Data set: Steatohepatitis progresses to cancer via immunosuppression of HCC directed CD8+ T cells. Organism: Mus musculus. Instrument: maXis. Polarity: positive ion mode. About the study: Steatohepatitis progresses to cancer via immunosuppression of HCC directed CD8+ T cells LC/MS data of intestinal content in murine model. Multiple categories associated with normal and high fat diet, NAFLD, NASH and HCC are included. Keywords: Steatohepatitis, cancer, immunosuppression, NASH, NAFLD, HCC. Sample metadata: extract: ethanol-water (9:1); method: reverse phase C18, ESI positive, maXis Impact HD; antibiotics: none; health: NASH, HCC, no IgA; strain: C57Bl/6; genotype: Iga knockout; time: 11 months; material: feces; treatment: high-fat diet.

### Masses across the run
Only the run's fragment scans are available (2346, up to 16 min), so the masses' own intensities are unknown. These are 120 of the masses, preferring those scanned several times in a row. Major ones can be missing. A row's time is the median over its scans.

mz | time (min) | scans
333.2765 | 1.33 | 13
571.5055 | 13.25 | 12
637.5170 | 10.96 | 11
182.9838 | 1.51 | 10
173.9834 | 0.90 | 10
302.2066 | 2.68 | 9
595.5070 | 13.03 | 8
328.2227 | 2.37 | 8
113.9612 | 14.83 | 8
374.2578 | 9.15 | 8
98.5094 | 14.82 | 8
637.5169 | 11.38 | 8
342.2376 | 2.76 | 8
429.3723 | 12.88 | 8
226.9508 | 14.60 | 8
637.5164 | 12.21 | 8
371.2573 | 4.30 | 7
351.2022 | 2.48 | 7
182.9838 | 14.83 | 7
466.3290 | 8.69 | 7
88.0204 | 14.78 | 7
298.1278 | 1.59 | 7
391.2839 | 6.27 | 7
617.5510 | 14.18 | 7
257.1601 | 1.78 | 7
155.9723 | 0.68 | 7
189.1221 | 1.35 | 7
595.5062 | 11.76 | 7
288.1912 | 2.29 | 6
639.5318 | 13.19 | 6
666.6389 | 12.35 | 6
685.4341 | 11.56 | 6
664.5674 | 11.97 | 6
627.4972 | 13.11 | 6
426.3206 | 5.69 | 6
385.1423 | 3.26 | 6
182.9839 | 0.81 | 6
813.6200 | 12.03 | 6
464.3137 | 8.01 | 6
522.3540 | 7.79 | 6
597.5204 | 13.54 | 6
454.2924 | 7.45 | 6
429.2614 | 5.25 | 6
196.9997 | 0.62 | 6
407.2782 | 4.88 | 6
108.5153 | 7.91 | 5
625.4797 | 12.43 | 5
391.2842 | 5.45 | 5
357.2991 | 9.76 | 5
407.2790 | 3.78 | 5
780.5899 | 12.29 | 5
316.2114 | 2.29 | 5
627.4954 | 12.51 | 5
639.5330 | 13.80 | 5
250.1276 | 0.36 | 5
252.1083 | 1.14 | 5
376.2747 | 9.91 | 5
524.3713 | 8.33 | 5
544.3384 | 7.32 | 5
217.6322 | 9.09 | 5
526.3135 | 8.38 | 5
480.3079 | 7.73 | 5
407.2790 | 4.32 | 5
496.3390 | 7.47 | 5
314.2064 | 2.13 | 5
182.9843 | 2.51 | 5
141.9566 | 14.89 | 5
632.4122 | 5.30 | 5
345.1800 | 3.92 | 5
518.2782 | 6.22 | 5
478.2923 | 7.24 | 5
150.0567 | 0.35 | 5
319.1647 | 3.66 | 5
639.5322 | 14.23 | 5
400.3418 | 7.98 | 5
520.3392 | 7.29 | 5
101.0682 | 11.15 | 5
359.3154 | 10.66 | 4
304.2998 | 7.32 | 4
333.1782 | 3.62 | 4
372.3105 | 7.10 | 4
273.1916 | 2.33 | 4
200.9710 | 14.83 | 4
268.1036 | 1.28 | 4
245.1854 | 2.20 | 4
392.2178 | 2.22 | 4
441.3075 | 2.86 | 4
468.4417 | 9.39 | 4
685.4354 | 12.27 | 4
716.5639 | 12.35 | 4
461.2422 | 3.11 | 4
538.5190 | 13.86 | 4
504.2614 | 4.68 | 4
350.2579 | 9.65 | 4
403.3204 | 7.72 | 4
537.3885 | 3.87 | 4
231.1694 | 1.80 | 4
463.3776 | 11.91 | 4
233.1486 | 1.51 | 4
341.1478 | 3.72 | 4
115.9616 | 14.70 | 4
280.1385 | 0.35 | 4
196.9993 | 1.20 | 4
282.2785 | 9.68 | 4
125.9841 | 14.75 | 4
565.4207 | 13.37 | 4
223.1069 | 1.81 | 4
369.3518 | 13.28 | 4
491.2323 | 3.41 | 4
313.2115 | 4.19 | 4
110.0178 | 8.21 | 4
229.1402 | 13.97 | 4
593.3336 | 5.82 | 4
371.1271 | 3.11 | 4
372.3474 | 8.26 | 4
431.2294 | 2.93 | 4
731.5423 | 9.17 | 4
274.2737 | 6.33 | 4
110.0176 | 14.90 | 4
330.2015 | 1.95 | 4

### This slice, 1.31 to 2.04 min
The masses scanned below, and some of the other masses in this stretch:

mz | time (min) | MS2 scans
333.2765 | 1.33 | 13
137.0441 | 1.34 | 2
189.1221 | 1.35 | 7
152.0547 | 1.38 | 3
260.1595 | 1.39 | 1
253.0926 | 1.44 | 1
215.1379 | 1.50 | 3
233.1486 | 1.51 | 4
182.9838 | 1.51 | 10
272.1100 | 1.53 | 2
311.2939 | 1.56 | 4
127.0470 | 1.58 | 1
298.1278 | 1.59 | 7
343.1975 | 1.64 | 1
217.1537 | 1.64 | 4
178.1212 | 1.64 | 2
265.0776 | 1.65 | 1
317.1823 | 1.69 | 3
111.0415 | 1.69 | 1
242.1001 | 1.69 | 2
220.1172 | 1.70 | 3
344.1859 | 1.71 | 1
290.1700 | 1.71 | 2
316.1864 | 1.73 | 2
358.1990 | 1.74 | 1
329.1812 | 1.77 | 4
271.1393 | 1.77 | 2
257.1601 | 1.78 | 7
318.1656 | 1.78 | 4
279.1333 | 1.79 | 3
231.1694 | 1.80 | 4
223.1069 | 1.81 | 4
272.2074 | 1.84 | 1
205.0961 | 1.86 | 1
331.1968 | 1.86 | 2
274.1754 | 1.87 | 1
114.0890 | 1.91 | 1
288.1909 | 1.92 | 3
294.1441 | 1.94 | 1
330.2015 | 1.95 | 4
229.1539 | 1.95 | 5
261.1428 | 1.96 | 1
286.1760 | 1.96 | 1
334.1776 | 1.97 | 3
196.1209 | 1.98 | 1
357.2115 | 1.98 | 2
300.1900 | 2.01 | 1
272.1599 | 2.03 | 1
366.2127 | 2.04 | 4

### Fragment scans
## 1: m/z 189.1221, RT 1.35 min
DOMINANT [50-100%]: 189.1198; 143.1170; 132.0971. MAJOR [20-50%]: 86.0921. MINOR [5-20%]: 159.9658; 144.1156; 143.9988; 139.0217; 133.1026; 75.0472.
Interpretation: Losses from the precursor: CH2O2 to 143.1170. No confident formula. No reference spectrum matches.

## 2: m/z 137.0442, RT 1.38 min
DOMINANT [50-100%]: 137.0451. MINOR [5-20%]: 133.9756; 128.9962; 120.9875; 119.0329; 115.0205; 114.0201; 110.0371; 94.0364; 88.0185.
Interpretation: C4H9O5+; most likely C4H8O5 as [M+H]+. No structure assigned.

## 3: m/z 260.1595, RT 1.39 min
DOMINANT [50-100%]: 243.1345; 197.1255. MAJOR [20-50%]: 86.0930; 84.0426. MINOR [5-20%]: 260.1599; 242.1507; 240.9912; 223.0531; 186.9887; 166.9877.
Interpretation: Ion formula probably C11H22N3O4+. Some main peaks are unassigned, so the spectrum may be mixed.

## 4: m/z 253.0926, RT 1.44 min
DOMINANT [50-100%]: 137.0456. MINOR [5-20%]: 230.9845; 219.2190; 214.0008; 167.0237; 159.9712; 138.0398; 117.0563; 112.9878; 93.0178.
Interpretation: Tentatively Deoxyinosine, O=c1[nH]cnc2c1ncn2C1CC(O)C(CO)O1 (C10H12N4O4, [M+H]+).
Possible structures for C10H12N4O4 [M+H]+ (probability): Deoxyinosine, O=c1[nH]cnc2c1ncn2C1CC(O)C(CO)O1 58% | O=c1[nH]cnc2c1ncn2C1OC(CO)CC1O 5% | none of these 37%
Peaks: m/z 93.0178 C2H5O4+ | m/z 112.9878 C4HO4+ | m/z 117.0563 C8H7N+• | m/z 137.0456 C5H5N4O+

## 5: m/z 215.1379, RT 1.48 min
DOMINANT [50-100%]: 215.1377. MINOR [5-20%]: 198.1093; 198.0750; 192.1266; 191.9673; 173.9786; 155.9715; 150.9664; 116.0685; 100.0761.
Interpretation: Ion formula probably C10H19N2O3+. This scan alone may not settle the call.

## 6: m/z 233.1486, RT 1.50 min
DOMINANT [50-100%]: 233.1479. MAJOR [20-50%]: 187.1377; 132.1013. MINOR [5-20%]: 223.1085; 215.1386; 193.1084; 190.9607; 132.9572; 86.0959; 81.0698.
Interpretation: Ion formula probably C10H21N2O4+.

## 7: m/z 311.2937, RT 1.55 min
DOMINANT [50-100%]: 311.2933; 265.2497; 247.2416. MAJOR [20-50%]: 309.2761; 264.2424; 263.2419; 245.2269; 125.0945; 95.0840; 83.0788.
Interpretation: The ion is C20H39O2+. Some main peaks are unassigned, so the spectrum may be mixed.

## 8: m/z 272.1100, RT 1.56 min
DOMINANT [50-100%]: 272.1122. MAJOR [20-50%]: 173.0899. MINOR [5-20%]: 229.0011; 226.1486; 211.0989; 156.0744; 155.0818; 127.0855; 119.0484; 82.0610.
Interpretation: Ion formula probably C10H19NNaO6+. Another ion of the same compound would help confirm this.

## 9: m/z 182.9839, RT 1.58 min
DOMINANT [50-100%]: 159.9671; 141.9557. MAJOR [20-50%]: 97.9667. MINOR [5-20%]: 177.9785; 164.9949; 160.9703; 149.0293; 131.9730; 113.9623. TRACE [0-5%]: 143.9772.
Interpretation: Likely inorganic or metal-containing ion.

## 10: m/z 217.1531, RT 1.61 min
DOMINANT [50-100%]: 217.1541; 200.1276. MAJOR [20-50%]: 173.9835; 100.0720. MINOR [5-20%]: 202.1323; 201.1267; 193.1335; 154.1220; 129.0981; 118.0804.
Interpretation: The ion is C10H21N2O3+. This scan alone may not settle the call.

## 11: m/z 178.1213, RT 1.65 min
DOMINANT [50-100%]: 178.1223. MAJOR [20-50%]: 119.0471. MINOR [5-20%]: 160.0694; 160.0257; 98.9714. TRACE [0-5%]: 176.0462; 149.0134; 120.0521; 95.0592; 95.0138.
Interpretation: The ion is C11H16NO+. This scan alone may not settle the call.

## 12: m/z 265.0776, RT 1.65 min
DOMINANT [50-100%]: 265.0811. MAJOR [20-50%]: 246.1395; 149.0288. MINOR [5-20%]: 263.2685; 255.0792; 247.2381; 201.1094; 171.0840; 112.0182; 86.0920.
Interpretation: Ion formula probably C10H14N2NaO5+. Another ion of the same compound would help confirm this.

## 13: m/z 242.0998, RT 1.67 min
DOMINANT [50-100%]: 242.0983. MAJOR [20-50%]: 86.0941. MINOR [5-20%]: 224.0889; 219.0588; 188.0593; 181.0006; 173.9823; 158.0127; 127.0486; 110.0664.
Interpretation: The ion is C9H17NNaO5+. Another ion of the same compound would help confirm this. Some main peaks are unassigned, so the spectrum may be mixed.

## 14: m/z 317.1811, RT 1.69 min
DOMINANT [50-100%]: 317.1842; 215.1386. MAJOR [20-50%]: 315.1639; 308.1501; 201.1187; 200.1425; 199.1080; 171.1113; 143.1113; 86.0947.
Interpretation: The ion is C13H25N4O5+. This scan alone may not settle the call.

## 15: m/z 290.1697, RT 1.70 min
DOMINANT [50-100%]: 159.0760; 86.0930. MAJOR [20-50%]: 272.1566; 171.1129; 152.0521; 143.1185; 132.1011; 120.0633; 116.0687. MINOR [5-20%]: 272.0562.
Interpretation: Ion formula probably C12H24N3O5+.

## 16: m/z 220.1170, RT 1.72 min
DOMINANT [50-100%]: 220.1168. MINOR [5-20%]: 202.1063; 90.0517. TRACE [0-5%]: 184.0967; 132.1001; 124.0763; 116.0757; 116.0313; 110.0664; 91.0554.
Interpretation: The ion is C9H18NO5+. This scan alone may not settle the call.

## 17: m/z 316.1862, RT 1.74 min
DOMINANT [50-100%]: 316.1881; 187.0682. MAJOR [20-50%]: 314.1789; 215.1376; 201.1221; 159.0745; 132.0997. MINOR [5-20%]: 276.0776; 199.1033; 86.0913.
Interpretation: The ion is C14H26N3O5+. This scan alone may not settle the call.

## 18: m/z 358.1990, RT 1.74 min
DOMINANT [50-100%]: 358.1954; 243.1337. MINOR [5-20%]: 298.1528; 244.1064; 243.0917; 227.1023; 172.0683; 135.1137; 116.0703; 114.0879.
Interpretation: Ion formula probably C16H28N3O6+. This scan alone may not settle the call.
Peaks: m/z 116.0703 C5H10NO2+ | m/z 135.1137 C5H15N2O2+ | m/z 227.1023 C10H15N2O4+ | m/z 243.1337 C11H19N2O4+ | m/z 244.1064 C10H16N2O5+• | m/z 298.1528 C14H22N2O5+• | m/z 358.1954 precursor

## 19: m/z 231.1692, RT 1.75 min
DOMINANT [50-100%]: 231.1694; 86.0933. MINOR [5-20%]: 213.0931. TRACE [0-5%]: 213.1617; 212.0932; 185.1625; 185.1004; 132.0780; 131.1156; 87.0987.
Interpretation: C11H23N2O3+; most likely C11H22N2O3 as [M+H]+. No structure assigned.

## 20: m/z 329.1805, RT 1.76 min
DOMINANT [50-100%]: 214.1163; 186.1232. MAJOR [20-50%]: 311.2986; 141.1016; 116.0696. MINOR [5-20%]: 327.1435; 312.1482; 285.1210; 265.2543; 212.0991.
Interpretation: Ion formula probably C14H25N4O5+. This scan alone may not settle the call.

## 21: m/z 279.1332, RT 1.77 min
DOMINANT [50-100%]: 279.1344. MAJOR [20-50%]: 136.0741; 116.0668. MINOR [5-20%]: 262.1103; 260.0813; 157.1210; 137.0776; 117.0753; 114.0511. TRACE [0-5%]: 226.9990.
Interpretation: Ion formula probably C14H19N2O4+.

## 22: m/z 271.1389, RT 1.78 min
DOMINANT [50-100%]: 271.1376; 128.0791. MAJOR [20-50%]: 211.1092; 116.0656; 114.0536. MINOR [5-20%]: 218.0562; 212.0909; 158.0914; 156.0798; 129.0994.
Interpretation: Fragments with one fitting formula: 158.0914 C6H12N3O2+. No confident formula. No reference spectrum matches.

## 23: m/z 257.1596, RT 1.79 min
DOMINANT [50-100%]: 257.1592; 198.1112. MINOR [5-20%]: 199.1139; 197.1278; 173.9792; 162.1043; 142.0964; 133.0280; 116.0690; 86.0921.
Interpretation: C11H21N4O3+; most likely C11H20N4O3 as [M+H]+. No structure assigned. This scan alone may not settle the call.
Peaks: m/z 133.0280 C8H5O2+ | m/z 197.1278 C10H17N2O2+ (loss of CH4N2O) | m/z 257.1592 precursor

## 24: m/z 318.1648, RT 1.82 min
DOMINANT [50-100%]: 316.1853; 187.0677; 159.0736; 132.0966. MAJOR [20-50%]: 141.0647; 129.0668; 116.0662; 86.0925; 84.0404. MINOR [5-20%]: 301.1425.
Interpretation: The ion is C13H24N3O6+. This scan alone may not settle the call. Some main peaks are unassigned, so the spectrum may be mixed.

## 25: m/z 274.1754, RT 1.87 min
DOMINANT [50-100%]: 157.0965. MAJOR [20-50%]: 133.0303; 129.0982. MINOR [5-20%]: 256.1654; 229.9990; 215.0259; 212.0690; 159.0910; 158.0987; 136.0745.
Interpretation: Ion formula probably C12H24N3O4+.

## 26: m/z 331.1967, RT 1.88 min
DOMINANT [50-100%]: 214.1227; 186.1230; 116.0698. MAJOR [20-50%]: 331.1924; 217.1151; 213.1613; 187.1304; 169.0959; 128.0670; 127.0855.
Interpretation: The ion is C14H27N4O5+. This scan alone may not settle the call.

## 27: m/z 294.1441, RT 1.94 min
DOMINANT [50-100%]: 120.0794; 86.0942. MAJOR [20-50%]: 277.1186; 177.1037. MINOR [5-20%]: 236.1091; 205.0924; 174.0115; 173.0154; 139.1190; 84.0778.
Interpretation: The ion is C14H20N3O4+. This scan alone may not settle the call. Some main peaks are unassigned, so the spectrum may be mixed.

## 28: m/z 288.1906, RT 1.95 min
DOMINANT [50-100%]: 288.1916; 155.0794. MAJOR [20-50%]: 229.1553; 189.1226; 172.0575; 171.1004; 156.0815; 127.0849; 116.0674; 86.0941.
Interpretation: The ion is C13H26N3O4+. This scan alone may not settle the call.

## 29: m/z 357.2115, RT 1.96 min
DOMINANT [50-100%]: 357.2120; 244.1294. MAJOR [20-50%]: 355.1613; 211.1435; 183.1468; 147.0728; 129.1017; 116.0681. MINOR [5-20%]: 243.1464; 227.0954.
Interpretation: Ion formula probably C16H29N4O5+. This scan alone may not settle the call.

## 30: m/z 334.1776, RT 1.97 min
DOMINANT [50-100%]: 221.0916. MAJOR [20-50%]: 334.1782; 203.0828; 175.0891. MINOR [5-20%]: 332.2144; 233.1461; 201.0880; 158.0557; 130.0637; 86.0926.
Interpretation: Ion formula probably C17H24N3O4+. This scan alone may not settle the call.

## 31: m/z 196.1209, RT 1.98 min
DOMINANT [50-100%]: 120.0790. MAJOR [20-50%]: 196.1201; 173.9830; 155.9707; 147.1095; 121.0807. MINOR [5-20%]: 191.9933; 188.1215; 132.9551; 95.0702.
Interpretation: No confident formula. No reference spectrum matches.

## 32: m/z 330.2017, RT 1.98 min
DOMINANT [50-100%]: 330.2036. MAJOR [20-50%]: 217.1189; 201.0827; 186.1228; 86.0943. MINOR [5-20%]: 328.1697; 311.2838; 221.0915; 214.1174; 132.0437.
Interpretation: The ion is C15H28N3O5+. This scan alone may not settle the call.

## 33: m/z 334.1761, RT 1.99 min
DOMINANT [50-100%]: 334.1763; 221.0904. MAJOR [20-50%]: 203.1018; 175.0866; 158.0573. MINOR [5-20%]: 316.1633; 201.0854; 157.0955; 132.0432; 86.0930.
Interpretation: The ion is C17H24N3O4+. This scan alone may not settle the call.

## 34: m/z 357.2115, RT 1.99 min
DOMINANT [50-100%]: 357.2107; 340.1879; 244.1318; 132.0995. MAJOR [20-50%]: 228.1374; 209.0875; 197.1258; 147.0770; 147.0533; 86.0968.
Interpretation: C16H29N4O5+; most likely C16H28N4O5 as [M+H]+. No structure assigned. This scan alone may not settle the call.
Peaks: m/z 86.0968 C5H12N+ | m/z 147.0770 C5H11N2O3+ | m/z 209.0875 C5H13N4O5+ | m/z 228.1374 C15H18NO+ | m/z 340.1879 C16H26N3O5+ (loss of NH3) | m/z 357.2107 precursor

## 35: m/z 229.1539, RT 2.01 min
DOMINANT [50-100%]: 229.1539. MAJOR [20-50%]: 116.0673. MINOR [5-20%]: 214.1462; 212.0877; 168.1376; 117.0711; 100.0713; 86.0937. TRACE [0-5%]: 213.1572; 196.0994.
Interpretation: The ion is C11H21N2O3+. This scan alone may not settle the call.

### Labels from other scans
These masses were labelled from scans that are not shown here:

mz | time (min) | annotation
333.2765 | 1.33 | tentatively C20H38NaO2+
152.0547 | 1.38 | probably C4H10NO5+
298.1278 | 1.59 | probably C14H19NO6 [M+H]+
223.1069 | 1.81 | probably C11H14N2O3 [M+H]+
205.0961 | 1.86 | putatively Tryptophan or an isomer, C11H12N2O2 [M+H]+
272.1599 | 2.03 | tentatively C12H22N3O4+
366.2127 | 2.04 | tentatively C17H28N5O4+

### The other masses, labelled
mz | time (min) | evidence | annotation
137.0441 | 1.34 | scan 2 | probably C4H8O5 [M+H]+
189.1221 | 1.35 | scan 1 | unlabelled
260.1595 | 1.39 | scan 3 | tentatively C11H22N3O4+ (the spectrum may be mixed)
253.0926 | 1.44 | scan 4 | tentatively Deoxyinosine, C10H12N4O4 [M+H]+
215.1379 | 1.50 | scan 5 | tentatively C10H19N2O3+
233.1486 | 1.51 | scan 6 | tentatively C10H21N2O4+
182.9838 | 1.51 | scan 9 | probably an inorganic or metal-containing ion
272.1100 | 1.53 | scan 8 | tentatively C10H19NNaO6+
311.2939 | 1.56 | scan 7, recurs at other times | probably C20H39O2+ (the spectrum may be mixed) (perhaps background, or a peak's tail)
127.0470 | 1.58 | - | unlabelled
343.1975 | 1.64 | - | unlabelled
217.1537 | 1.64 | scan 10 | probably C10H21N2O3+
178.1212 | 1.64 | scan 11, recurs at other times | probably C11H16NO+ (perhaps background, or a peak's tail)
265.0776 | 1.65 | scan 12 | tentatively C10H14N2NaO5+
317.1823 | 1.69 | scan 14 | probably C13H25N4O5+
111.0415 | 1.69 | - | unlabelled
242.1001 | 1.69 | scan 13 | probably C9H17NNaO5+ (the spectrum may be mixed)
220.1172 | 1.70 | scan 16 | probably C9H18NO5+
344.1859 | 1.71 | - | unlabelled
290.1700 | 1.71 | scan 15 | tentatively C12H24N3O5+
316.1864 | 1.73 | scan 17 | probably C14H26N3O5+
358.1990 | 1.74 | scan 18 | tentatively C16H28N3O6+
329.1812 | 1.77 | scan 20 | tentatively C14H25N4O5+
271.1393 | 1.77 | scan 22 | unlabelled
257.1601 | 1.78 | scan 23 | probably C11H20N4O3 [M+H]+
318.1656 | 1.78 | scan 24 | probably C13H24N3O6+ (the spectrum may be mixed)
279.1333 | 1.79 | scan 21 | tentatively C14H19N2O4+
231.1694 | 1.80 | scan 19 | probably C11H22N2O3 [M+H]+
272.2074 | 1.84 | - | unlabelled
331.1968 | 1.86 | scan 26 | probably C14H27N4O5+
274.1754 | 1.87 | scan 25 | tentatively C12H24N3O4+
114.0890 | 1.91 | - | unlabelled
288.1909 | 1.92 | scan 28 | probably C13H26N3O4+
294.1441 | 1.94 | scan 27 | probably C14H20N3O4+ (the spectrum may be mixed)
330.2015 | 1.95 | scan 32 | probably C15H28N3O5+
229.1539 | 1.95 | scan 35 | probably C11H21N2O3+
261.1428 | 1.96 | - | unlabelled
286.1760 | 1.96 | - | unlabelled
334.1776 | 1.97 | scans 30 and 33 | tentatively C17H24N3O4+
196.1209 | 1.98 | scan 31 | unlabelled
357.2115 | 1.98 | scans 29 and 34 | probably C16H28N4O5 [M+H]+
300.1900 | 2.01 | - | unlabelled